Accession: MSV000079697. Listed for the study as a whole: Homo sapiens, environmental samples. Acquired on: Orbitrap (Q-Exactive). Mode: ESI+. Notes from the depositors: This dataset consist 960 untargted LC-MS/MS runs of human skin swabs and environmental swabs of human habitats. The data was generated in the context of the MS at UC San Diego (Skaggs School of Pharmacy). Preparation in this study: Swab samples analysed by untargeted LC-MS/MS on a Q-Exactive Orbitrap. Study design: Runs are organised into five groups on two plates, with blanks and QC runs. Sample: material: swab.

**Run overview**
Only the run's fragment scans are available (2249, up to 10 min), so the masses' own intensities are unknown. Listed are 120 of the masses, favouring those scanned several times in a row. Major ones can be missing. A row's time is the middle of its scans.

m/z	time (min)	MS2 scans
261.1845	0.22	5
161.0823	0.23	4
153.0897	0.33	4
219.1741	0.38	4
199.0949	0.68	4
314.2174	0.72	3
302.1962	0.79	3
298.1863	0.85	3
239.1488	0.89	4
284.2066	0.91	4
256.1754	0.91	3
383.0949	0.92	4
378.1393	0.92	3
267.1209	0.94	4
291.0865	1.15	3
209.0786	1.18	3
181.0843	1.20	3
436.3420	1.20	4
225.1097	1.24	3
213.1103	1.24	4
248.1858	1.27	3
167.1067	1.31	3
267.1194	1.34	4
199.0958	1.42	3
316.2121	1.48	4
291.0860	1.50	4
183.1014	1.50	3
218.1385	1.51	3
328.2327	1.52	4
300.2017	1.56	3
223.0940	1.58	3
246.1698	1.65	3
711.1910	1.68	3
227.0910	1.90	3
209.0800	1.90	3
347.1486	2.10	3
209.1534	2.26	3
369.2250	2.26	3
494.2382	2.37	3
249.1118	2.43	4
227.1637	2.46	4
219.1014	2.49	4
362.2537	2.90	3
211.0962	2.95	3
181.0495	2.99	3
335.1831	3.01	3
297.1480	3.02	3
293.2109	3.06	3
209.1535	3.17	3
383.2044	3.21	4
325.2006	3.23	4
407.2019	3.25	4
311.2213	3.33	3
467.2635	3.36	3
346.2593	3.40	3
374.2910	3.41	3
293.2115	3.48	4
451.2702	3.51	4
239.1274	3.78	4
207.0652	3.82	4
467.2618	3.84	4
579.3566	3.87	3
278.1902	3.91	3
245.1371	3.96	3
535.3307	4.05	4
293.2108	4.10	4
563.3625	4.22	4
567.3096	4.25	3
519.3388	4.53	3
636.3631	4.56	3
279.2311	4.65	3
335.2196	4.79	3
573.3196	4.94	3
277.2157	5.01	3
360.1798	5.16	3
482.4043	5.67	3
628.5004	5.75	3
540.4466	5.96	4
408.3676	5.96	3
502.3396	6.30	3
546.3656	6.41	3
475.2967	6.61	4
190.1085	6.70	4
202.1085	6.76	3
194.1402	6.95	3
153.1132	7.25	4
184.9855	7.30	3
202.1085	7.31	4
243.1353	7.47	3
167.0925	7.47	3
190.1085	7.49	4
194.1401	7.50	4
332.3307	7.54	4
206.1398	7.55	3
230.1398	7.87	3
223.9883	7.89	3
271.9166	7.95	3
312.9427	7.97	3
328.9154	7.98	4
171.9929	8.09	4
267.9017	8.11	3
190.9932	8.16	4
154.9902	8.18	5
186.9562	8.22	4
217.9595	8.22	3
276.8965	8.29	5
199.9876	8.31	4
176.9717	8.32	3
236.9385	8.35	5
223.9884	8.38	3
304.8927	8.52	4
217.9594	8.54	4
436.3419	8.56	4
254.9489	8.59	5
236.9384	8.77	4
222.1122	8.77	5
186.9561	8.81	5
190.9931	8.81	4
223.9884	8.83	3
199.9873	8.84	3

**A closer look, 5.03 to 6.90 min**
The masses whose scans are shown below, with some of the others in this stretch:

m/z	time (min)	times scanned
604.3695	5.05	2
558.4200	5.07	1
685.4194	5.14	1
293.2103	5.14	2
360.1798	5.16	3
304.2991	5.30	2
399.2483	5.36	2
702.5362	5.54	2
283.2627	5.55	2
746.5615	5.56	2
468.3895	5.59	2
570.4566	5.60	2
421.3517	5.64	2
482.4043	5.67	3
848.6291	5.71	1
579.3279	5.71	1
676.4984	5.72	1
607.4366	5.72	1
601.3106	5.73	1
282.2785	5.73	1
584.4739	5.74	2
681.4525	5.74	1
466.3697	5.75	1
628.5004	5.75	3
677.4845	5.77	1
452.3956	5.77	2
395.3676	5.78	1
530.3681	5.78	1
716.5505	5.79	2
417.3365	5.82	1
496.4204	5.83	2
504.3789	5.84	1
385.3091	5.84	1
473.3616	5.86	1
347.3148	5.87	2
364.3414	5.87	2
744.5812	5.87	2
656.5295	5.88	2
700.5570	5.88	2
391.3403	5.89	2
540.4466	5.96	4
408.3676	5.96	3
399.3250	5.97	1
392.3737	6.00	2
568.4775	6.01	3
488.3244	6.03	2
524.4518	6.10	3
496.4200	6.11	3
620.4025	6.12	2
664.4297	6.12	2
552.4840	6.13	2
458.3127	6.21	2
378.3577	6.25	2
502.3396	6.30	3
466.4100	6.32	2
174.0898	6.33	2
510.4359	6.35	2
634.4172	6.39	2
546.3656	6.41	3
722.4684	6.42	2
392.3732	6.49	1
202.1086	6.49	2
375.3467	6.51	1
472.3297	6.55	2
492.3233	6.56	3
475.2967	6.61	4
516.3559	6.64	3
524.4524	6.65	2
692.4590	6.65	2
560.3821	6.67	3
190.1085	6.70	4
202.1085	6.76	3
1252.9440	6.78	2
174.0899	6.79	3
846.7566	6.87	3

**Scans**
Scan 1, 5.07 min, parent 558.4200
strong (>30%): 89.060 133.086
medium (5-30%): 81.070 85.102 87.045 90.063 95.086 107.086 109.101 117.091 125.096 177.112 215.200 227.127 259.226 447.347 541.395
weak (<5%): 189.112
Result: Ion C27H60NO10+, likely [M+NH4]+ of C27H56O10; structure open. Class: Organooxygen compounds.
Chance of each structure for C27H56O10 [M+NH4]+:
CCCCCCCCCOCCOCCOCCOCCOCCOCCOCCOCCOCCO: 0.19
none of these: 0.81
Peak assignments:
81.070 = C6H9+
85.102 = C6H13+
87.045 = C4H7O2+
89.060 = C4H9O2+
95.086 = C7H11+
107.086 = C8H11+
109.101 = C8H13+
117.091 = C6H13O2+
133.086 = C6H13O3+
177.112 = C8H17O4+
189.112 = C9H17O4+
215.200 = C13H27O2+
227.127 = C12H19O4+
259.226 = C15H31O3+
541.395 = C27H57O10+ (NH3 lost)

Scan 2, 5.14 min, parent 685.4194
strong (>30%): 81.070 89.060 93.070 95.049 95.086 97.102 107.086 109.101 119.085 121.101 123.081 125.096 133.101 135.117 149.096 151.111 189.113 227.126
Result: Low-mass fragments fit 135.117 C10H15+, 133.101 C10H13+, 123.081 C8H11O+, 121.101 C9H13+, 119.085 C9H11+, 109.101 C8H13+, 107.086 C8H11+, 97.102 C7H13+, 95.086 C7H11+, 95.049 C6H7O+, 93.070 C7H9+, 89.060 C4H9O2+, 81.070 C6H9+. Often a marker: 89.060 (polyethylene glycol unit); isomers are possible.

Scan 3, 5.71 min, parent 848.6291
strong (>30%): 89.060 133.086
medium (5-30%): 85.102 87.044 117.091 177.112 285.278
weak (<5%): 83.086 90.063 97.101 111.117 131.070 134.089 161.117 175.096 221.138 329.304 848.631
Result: Ion C42H90NO15+, likely [M+NH4]+ of C42H86O15; structure open. Class: Organooxygen compounds.
Chance of each structure for C42H86O15 [M+NH4]+:
CCCCCCCCCCCCCCOCCOCCOCCOCCOCCOCCOCCOCCOCCOCCOCCOCCOCCOCCO: 0.47
none of these: 0.53
Peak assignments:
85.102 = C6H13+
87.044 = C4H7O2+
89.060 = C4H9O2+
97.101 = C7H13+
117.091 = C6H13O2+
133.086 = C6H13O3+
177.112 = C8H17O4+
285.278 = C18H37O2+
848.631 = precursor

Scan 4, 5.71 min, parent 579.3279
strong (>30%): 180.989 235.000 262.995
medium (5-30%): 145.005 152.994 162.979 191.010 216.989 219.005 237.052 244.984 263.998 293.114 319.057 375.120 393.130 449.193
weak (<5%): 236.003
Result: Tentative composition C28H52O10P+.
Peak assignments:
145.005 = C5H6O3P+
152.994 = C3H6O5P+
162.979 = C4H4O5P+
180.989 = C4H6O6P+
191.010 = C6H8O5P+
216.989 = C7H6O6P+
219.005 = C7H8O6P+
235.000 = C7H8O7P+
237.052 = C8H14O6P+
244.984 = C8H6O7P+
262.995 = C8H8O8P+
293.114 = C12H22O6P+
393.130 = C16H26O9P+
449.193 = C20H34O9P+

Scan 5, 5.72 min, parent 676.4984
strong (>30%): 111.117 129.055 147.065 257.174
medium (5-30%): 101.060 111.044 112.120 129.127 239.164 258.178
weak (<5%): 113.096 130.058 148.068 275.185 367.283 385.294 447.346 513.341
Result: Ion C36H70NO10+, likely [M+NH4]+ of C36H66O10; structure open. Class: Fatty Acyls.
Peak assignments:
101.060 = C5H9O2+
111.044 = C6H7O2+
111.117 = C8H15+
129.055 = C6H9O3+
129.127 = C8H17O+
147.065 = C6H11O4+
239.164 = C14H23O3+
257.174 = C14H25O4+
385.294 = C22H41O5+

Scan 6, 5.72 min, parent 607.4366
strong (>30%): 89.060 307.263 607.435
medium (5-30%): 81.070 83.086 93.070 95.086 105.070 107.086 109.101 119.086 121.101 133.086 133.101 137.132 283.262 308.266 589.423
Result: Low-mass fragments fit 137.132 C10H17+, 133.101 C10H13+, 133.086 C6H13O3+, 121.101 C9H13+, 119.086 C9H11+, 109.101 C8H13+, 107.086 C8H11+, 105.070 C8H9+, 95.086 C7H11+, 93.070 C7H9+, 89.060 C4H9O2+, 83.086 C6H11+, 81.070 C6H9+. Often a marker: 133.086 (polyethylene glycol unit), 89.060 (polyethylene glycol unit); isomers are possible.

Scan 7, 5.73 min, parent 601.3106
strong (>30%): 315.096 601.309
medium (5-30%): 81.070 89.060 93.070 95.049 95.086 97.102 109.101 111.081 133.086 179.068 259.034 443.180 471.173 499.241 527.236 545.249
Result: Ion C28H51NaO10P+, likely [M+Na]+ of C28H51O10P; structure open. A better scan would help confirm this.
Peak assignments:
81.070 = C6H9+
89.060 = C4H9O2+
93.070 = C7H9+
95.049 = C6H7O+
95.086 = C7H11+
97.102 = C7H13+
109.101 = C8H13+
111.081 = C7H11O+
133.086 = C6H13O3+
179.068 = C8H12NaO3+
259.034 = C8H13NaO6P+
315.096 = C12H21NaO6P+
443.180 = C19H33NaO8P+
499.241 = C23H41NaO8P+
527.236 = C24H41NaO9P+ (C4H10O lost)
545.249 = C24H43NaO10P+ (C4H8 lost)
601.309 = precursor

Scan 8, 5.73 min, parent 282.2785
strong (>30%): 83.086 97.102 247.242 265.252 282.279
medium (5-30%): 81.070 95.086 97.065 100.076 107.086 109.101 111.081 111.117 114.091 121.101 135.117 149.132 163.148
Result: A weak lead: FA 18:1 amide, C18H35NO, [M+H]+.
Peak assignments:
81.070 = C6H9+
83.086 = C6H11+
95.086 = C7H11+
97.065 = C6H9O+
97.102 = C7H13+
100.076 = C5H10NO+
107.086 = C8H11+
109.101 = C8H13+
111.081 = C7H11O+
111.117 = C8H15+
114.091 = C6H12NO+
121.101 = C9H13+
135.117 = C10H15+
149.132 = C11H17+
247.242 = C18H31+ (H2O + NH3 lost)
265.252 = C18H33O+ (NH3 lost)
282.279 = precursor

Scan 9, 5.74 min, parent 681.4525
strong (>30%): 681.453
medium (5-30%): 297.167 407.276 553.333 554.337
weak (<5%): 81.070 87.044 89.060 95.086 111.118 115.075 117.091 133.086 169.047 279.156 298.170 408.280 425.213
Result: Comes out with scan 5, and together they fit one molecule, C36H66O10, as [M+NH4]+ there and [M+Na]+ here. [M+Na]+ of C36H66O10; a weak lead is CCCCCCCCCCCCc1ccc(OCCOCCOCCOCCOCCOCCOCCOCCOCCO)cc1 or something close to it. Another ion of the same compound would help confirm this.
Peak assignments:
81.070 = C6H9+
87.044 = C4H7O2+
95.086 = C7H11+
115.075 = C6H11O2+
117.091 = C6H13O2+
169.047 = C6H10NaO4+
279.156 = C14H24NaO4+
297.167 = C14H26NaO5+
407.276 = C22H40NaO5+
425.213 = C20H34NaO8+
553.333 = C28H50NaO9+
681.453 = precursor

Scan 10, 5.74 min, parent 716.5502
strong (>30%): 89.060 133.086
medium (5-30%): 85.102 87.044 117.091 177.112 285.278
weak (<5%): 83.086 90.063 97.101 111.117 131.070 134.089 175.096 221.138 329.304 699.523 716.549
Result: [M+NH4]+ of C36H74O12; a weak lead is CCCCCCCCCCCCCCOCCOCCOCCOCCOCCOCCOCCOCCOCCOCCOCCO or something close to it. Class: Organooxygen compounds.
Peak assignments:
83.086 = C6H11+
85.102 = C6H13+
87.044 = C4H7O2+
89.060 = C4H9O2+
97.101 = C7H13+
117.091 = C6H13O2+
133.086 = C6H13O3+
177.112 = C8H17O4+
285.278 = C18H37O2+
716.549 = precursor

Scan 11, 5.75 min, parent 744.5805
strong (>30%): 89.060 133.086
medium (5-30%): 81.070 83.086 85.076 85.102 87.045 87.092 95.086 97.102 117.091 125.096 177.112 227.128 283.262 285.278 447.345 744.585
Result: Tentative composition C38H82NO12+. Another ion of the same compound would help confirm this.
Peak assignments:
81.070 = C6H9+
83.086 = C6H11+
85.102 = C6H13+
87.045 = C4H7O2+
89.060 = C4H9O2+
95.086 = C7H11+
97.102 = C7H13+
117.091 = C6H13O2+
133.086 = C6H13O3+
177.112 = C8H17O4+
227.128 = C12H19O4+
283.262 = C18H35O2+
285.278 = C18H37O2+
744.585 = precursor

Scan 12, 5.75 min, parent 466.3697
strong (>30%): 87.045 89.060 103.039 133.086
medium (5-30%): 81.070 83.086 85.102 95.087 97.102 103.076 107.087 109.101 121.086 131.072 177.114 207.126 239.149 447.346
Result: Low-mass fragments fit 133.086 C6H13O3+, 121.086 C5H13O3+, 109.101 C8H13+, 103.076 C5H11O2+, 103.039 C4H7O3+, 97.102 C7H13+, 89.060 C4H9O2+, 87.045 C4H7O2+, 85.102 C6H13+, 83.086 C6H11+, 81.070 C6H9+. Often a marker: 133.086 (polyethylene glycol unit), 89.060 (polyethylene glycol unit); isomers are possible.

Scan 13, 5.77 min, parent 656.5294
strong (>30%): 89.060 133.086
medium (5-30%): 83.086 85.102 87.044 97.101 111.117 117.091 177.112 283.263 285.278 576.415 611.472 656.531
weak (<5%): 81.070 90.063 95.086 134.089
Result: [M+NH4]+ of C34H70O10; a weak lead is CCCCCCCCCCCCCCCCOCCOCCOCCOCCOCCOCCOCCOCCOCCO or something close to it. Class: Organooxygen compounds.
Peak assignments:
81.070 = C6H9+
83.086 = C6H11+
85.102 = C6H13+
87.044 = C4H7O2+
95.086 = C7H11+
97.101 = C7H13+
111.117 = C8H15+
117.091 = C6H13O2+
283.263 = C18H35O2+
285.278 = C18H37O2+
611.472 = C32H67O10+ (C2H7N lost)
656.531 = precursor

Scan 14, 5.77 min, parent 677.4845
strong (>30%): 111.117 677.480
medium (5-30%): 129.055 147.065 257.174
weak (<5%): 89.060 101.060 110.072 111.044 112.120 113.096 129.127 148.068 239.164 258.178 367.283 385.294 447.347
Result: Low-mass fragments fit 129.127 C8H17O+, 129.055 C6H9O3+, 111.117 C8H15+, 111.044 C6H7O2+, 101.060 C5H9O2+.

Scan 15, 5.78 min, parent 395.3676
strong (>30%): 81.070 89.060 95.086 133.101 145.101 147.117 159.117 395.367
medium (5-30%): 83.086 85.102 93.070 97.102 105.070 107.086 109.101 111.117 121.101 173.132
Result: Tentative composition C29H47+. Class: Steroids and steroid derivatives.
Chance of each structure:
Ikshusterol, CCC(CCC(C)C1CCC2C3C(O)C=C4CC(O)CCC4(C)C3CCC12C)C(C)C as [M+H-2H2O]+: 0.19
Stigmast-4-ene-3,6-diol, CCC(CCC(C)C1CCC2C3CC(O)C4=CC(O)CCC4(C)C3CCC12C)C(C)C as [M+H-2H2O]+: 0.04
CCC(CCC(C)C1CCC2C3C=CC4=CC=CCC4(C)C3CCC12C)C(C)C as [M+H]+: 0.04
none of these: 0.73
Peak assignments:
81.070 = C6H9+
83.086 = C6H11+
85.102 = C6H13+
93.070 = C7H9+
95.086 = C7H11+
97.102 = C7H13+
105.070 = C8H9+
107.086 = C8H11+
109.101 = C8H13+
111.117 = C8H15+
121.101 = C9H13+
133.101 = C10H13+
145.101 = C11H13+
147.117 = C11H15+
159.117 = C12H15+
173.132 = C13H17+
395.367 = precursor

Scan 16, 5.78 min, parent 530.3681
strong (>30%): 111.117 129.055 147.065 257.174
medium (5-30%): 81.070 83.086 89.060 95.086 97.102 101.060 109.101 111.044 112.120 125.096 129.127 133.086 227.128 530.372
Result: Tentative composition C28H52NO8+.
Peak assignments:
81.070 = C6H9+
83.086 = C6H11+
95.086 = C7H11+
97.102 = C7H13+
101.060 = C5H9O2+
109.101 = C8H13+
111.044 = C6H7O2+
111.117 = C8H15+
129.055 = C6H9O3+
129.127 = C8H17O+
147.065 = C6H11O4+
227.128 = C12H19O4+
257.174 = C14H25O4+
530.372 = precursor

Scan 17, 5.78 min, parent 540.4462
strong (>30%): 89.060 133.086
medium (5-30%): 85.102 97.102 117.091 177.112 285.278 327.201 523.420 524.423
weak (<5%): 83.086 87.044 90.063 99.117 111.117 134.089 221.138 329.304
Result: [M+NH4]+ of C28H58O8; a weak lead is CCCCCCCCCCCCCCOCCOCCOCCOCCOCCOCCOCCO or something close to it. Class: Organooxygen compounds.
Peak assignments:
83.086 = C6H11+
85.102 = C6H13+
97.102 = C7H13+
117.091 = C6H13O2+
285.278 = C18H37O2+
327.201 = C14H31O8+
523.420 = C28H59O8+ (NH3 lost)

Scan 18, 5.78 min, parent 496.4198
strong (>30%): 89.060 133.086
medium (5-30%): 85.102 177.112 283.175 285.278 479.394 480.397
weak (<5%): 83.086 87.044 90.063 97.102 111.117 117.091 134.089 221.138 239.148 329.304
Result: [M+NH4]+ of C26H54O7; a weak lead is 3,6,9,12,15,18-Hexaoxadotriacontan-1-ol, CCCCCCCCCCCCCCOCCOCCOCCOCCOCCOCCO or something close to it.
Peak assignments:
85.102 = C6H13+
97.102 = C7H13+
283.175 = C12H27O7+
479.394 = C26H55O7+ (NH3 lost)

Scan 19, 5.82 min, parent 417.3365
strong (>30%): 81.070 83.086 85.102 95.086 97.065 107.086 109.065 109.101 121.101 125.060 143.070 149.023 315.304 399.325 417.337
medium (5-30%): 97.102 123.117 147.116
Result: Ion formula C27H45O3+; adduct and structure open.
Peak assignments:
81.070 = C6H9+
83.086 = C6H11+
85.102 = C6H13+
95.086 = C7H11+
97.065 = C6H9O+
97.102 = C7H13+
107.086 = C8H11+
109.065 = C7H9O+
109.101 = C8H13+
121.101 = C9H13+
123.117 = C9H15+
125.060 = C7H9O2+
143.070 = C7H11O3+
147.116 = C11H15+
149.023 = C8H5O3+
315.304 = C23H39+
399.325 = C27H43O2+ (H2O lost)
417.337 = precursor

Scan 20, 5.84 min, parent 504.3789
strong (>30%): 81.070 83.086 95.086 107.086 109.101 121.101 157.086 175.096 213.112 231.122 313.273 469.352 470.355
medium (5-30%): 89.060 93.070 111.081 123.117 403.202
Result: Low-mass fragments fit 157.086 C8H13O3+, 123.117 C9H15+, 121.101 C9H13+, 111.081 C7H11O+, 109.101 C8H13+, 107.086 C8H11+, 95.086 C7H11+, 93.070 C7H9+, 89.060 C4H9O2+, 83.086 C6H11+, 81.070 C6H9+. Often a marker: 89.060 (polyethylene glycol unit); isomers are possible.

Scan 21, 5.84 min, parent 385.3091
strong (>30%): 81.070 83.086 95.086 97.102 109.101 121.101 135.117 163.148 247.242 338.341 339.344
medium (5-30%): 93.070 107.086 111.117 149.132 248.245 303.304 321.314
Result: Tentative composition C26H41O2+.
Peak assignments:
81.070 = C6H9+
83.086 = C6H11+
93.070 = C7H9+
95.086 = C7H11+
97.102 = C7H13+
107.086 = C8H11+
109.101 = C8H13+
111.117 = C8H15+
121.101 = C9H13+
135.117 = C10H15+
149.132 = C11H17+
163.148 = C12H19+
247.242 = C18H31+
303.304 = C22H39+ (C4H2O2 lost)

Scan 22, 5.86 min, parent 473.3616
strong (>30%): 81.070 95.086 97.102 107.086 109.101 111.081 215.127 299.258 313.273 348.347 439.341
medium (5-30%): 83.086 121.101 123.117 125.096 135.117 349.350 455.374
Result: Ion formula C30H49O4+; adduct and structure open.
Peak assignments:
81.070 = C6H9+
83.086 = C6H11+
95.086 = C7H11+
97.102 = C7H13+
107.086 = C8H11+
109.101 = C8H13+
111.081 = C7H11O+
121.101 = C9H13+
123.117 = C9H15+
135.117 = C10H15+
215.127 = C11H19O4+
299.258 = C18H35O3+
313.273 = C19H37O3+

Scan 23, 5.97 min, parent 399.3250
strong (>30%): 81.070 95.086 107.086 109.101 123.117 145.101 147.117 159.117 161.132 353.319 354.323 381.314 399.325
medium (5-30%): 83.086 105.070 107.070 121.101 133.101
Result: Ion formula C27H43O2+; adduct and structure open.
Peak assignments:
81.070 = C6H9+
83.086 = C6H11+
95.086 = C7H11+
105.070 = C8H9+
107.086 = C8H11+
109.101 = C8H13+
121.101 = C9H13+
123.117 = C9H15+
133.101 = C10H13+
145.101 = C11H13+
147.117 = C11H15+
159.117 = C12H15+
161.132 = C12H17+
353.319 = C26H41+ (CH2O2 lost)
381.314 = C27H41O+ (H2O lost)
399.325 = precursor

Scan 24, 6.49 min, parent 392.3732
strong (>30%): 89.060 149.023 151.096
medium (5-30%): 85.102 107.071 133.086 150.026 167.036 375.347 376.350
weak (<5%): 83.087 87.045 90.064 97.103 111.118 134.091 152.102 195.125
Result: Ion C22H50NO4+, likely [M+NH4]+ of C22H46O4; structure open.
Chance of each structure for C22H46O4 [M+NH4]+:
2-[2-(2-hexadecoxyethoxy)ethoxy]ethanol, CCCCCCCCCCCCCCCCOCCOCCOCCO: 0.52
2-[2-[2-(2-hexyldecoxy)ethoxy]ethoxy]ethanol, CCCCCCCCC(CCCCCC)COCCOCCOCCO: 0.04
CC(C)CCCCCCCCCCCCCOCCOCCOCCO (in silico): 0.03
none of these: 0.41
Peak assignments:
85.102 = C6H13+
107.071 = C4H11O3+
151.096 = C6H15O4+
375.347 = C22H47O4+ (NH3 lost)

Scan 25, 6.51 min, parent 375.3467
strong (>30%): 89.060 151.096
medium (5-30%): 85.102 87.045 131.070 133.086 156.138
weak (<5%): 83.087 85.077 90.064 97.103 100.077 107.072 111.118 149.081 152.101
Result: Appears at about the same time as scan 24, and together they fit one molecule, C22H46O4, as [M+NH4]+ there and [M+H]+ here. [M+H]+ of C22H46O4; a weak lead is 2-[2-(2-hexadecoxyethoxy)ethoxy]ethanol, CCCCCCCCCCCCCCCCOCCOCCOCCO or something close to it. Class: Organooxygen compounds.
Peak assignments:
85.102 = C6H13+
87.045 = C4H7O2+
131.070 = C6H11O3+
151.096 = C6H15O4+

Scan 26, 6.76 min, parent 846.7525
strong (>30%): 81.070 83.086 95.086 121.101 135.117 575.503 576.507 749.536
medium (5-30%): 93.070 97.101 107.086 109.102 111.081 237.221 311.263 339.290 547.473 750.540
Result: Level 3: TG 50:3 | C53H96O6 | [M+NH4]+. Sum composition; the individual chains are not resolved.
Peak assignments:
81.070 = C6H9+
83.086 = C6H11+
93.070 = C7H9+
95.086 = C7H11+
97.101 = C7H13+
107.086 = C8H11+
109.102 = C8H13+
111.081 = C7H11O+
121.101 = C9H13+
135.117 = C10H15+
237.221 = C16H29O+
339.290 = C21H39O3+
547.473 = C35H63O4+
575.503 = C37H67O4+

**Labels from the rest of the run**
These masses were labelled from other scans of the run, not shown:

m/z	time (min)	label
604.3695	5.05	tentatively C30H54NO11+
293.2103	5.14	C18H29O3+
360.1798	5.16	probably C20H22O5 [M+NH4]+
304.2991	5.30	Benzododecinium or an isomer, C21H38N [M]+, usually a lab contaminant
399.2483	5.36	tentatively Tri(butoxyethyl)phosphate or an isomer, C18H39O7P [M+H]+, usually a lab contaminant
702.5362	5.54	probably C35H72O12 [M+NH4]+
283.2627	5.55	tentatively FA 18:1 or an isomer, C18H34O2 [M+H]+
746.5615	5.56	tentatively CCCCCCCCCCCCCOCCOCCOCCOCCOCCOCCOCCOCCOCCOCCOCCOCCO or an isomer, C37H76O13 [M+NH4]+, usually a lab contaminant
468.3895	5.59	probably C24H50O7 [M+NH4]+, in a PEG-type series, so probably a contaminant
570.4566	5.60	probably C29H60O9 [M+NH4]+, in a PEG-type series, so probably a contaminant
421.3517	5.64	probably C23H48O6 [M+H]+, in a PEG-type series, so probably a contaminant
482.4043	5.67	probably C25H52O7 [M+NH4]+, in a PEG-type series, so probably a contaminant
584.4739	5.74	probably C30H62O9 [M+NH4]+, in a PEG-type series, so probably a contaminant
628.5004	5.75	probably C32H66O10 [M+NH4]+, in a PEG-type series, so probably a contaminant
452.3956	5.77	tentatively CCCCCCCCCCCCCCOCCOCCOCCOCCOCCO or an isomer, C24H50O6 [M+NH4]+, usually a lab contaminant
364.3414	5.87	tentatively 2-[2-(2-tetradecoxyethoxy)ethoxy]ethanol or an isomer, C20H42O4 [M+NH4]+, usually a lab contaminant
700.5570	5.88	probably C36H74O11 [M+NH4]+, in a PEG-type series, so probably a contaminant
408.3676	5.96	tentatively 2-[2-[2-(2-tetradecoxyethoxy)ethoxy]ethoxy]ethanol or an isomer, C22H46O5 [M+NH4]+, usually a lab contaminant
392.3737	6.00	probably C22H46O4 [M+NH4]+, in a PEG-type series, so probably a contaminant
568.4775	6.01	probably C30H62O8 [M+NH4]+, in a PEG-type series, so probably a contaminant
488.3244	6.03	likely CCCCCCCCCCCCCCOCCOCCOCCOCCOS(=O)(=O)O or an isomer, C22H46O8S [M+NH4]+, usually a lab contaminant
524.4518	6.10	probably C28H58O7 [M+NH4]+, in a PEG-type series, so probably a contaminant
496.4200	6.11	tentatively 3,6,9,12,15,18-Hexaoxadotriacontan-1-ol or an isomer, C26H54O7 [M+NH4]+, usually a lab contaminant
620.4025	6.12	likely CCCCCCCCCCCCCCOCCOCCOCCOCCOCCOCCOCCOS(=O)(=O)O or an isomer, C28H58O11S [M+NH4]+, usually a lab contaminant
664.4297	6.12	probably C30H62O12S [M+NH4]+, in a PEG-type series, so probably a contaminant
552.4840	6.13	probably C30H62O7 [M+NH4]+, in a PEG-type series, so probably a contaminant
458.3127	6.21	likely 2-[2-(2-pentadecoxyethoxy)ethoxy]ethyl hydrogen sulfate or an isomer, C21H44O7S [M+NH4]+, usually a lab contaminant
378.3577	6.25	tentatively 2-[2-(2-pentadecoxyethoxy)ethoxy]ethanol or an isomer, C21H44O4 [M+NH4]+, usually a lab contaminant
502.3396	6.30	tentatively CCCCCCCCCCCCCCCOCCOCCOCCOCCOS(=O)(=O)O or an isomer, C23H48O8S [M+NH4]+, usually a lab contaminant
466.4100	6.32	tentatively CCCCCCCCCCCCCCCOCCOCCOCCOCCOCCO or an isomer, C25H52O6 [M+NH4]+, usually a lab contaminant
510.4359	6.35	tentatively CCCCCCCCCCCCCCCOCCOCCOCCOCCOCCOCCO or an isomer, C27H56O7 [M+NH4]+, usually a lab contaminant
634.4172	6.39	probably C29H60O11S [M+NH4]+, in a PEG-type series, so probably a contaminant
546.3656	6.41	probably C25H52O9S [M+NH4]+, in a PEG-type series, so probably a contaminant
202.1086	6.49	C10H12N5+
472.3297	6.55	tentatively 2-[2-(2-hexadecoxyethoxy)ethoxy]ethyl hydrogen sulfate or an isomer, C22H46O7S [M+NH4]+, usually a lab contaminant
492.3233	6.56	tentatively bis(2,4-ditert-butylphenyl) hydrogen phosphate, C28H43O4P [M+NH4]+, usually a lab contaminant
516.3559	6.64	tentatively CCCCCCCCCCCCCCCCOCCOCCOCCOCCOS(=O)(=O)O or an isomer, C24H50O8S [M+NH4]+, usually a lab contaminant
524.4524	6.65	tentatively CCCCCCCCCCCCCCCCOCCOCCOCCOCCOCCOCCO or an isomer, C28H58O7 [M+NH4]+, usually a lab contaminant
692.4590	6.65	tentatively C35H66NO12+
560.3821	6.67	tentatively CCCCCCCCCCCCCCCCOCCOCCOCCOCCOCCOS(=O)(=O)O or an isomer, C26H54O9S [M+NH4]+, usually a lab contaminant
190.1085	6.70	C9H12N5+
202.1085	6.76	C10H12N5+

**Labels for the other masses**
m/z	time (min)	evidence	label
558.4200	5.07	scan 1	probably C27H56O10 [M+NH4]+
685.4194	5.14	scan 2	unlabelled
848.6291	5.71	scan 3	probably C42H86O15 [M+NH4]+, in a PEG-type series, so probably a contaminant
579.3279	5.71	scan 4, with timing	probably [M+H]+ of the molecule that gives 601.3106 (C28H51O10P)
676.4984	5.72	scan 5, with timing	probably [M+NH4]+ of the molecule that gives 681.4525 (C36H66O10), usually a lab contaminant
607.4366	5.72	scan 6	unlabelled
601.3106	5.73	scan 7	probably C28H51O10P [M+Na]+
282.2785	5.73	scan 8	tentatively FA 18:1 amide, C18H35NO [M+H]+, usually a lab contaminant
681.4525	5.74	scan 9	tentatively CCCCCCCCCCCCc1ccc(OCCOCCOCCOCCOCCOCCOCCOCCOCCO)cc1 or an isomer, C36H66O10 [M+Na]+, usually a lab contaminant
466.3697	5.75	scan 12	unlabelled
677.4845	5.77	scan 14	unlabelled
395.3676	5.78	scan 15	tentatively C29H47+
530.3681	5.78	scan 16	tentatively C28H52NO8+
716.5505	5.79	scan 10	tentatively CCCCCCCCCCCCCCOCCOCCOCCOCCOCCOCCOCCOCCOCCOCCOCCO or an isomer, C36H74O12 [M+NH4]+, usually a lab contaminant
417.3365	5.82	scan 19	C27H45O3+
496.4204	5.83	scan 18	tentatively 3,6,9,12,15,18-Hexaoxadotriacontan-1-ol or an isomer, C26H54O7 [M+NH4]+, usually a lab contaminant
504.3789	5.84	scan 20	unlabelled
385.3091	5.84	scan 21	tentatively C26H41O2+
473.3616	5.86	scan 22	C30H49O4+
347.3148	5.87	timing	probably [M+H]+ of the molecule that gives 364.3414 (tentatively 2-[2-(2-tetradecoxyethoxy)ethoxy]ethanol or an isomer), usually a lab contaminant
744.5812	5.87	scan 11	tentatively C38H82NO12+, in a PEG-type series, so probably a contaminant
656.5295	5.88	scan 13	tentatively CCCCCCCCCCCCCCCCOCCOCCOCCOCCOCCOCCOCCOCCOCCO or an isomer, C34H70O10 [M+NH4]+, usually a lab contaminant
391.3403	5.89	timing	probably [M+H]+ of the molecule that gives 408.3676 (C22H46O5), usually a lab contaminant
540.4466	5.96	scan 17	tentatively CCCCCCCCCCCCCCOCCOCCOCCOCCOCCOCCOCCO or an isomer, C28H58O8 [M+NH4]+, usually a lab contaminant
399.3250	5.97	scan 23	C27H43O2+
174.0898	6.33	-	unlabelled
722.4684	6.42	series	likely an ethoxylated polymer, in a series with steps of C2H4O
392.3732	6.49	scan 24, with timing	probably [M+NH4]+ of the molecule that gives 375.3467 (tentatively 2-[2-(2-hexadecoxyethoxy)ethoxy]ethanol or an isomer), usually a lab contaminant
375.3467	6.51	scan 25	tentatively 2-[2-(2-hexadecoxyethoxy)ethoxy]ethanol or an isomer, C22H46O4 [M+H]+, usually a lab contaminant
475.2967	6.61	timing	probably [M+H]+ of the molecule that gives 492.3233 (C28H43O4P), usually a lab contaminant
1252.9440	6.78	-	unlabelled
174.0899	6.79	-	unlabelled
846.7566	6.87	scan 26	TG 50:3, C53H96O6 [M+NH4]+

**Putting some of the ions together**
- At 5.73 min, 2 masses probably come from one molecule, C28H51O10P: 601.3106 [M+Na]+ and 579.3279 [M+H]+.
- At 5.74 min, 2 masses probably come from one molecule, tentatively CCCCCCCCCCCCc1ccc(OCCOCCOCCOCCOCCOCCOCCOCCOCCO)cc1 or an isomer (C36H66O10), usually a lab contaminant: 681.4525 [M+Na]+ and 676.4984 [M+NH4]+.
- At 5.87 min, 2 masses probably come from one molecule, tentatively 2-[2-(2-tetradecoxyethoxy)ethoxy]ethanol or an isomer (C20H42O4), usually a lab contaminant: 364.3414 [M+NH4]+ and 347.3148 [M+H]+.
- At 5.96 min, 2 masses probably come from one molecule, tentatively 2-[2-[2-(2-tetradecoxyethoxy)ethoxy]ethoxy]ethanol or an isomer (C22H46O5), usually a lab contaminant: 408.3676 [M+NH4]+ and 391.3403 [M+H]+.
- At 6.51 min, 2 masses probably come from one molecule, tentatively 2-[2-(2-hexadecoxyethoxy)ethoxy]ethanol or an isomer (C22H46O4), usually a lab contaminant: 375.3467 [M+H]+ and 392.3732 [M+NH4]+.
- At 6.56 min, 2 masses probably come from one molecule, tentatively bis(2,4-ditert-butylphenyl) hydrogen phosphate (C28H43O4P), usually a lab contaminant: 492.3233 [M+NH4]+ and 475.2967 [M+H]+.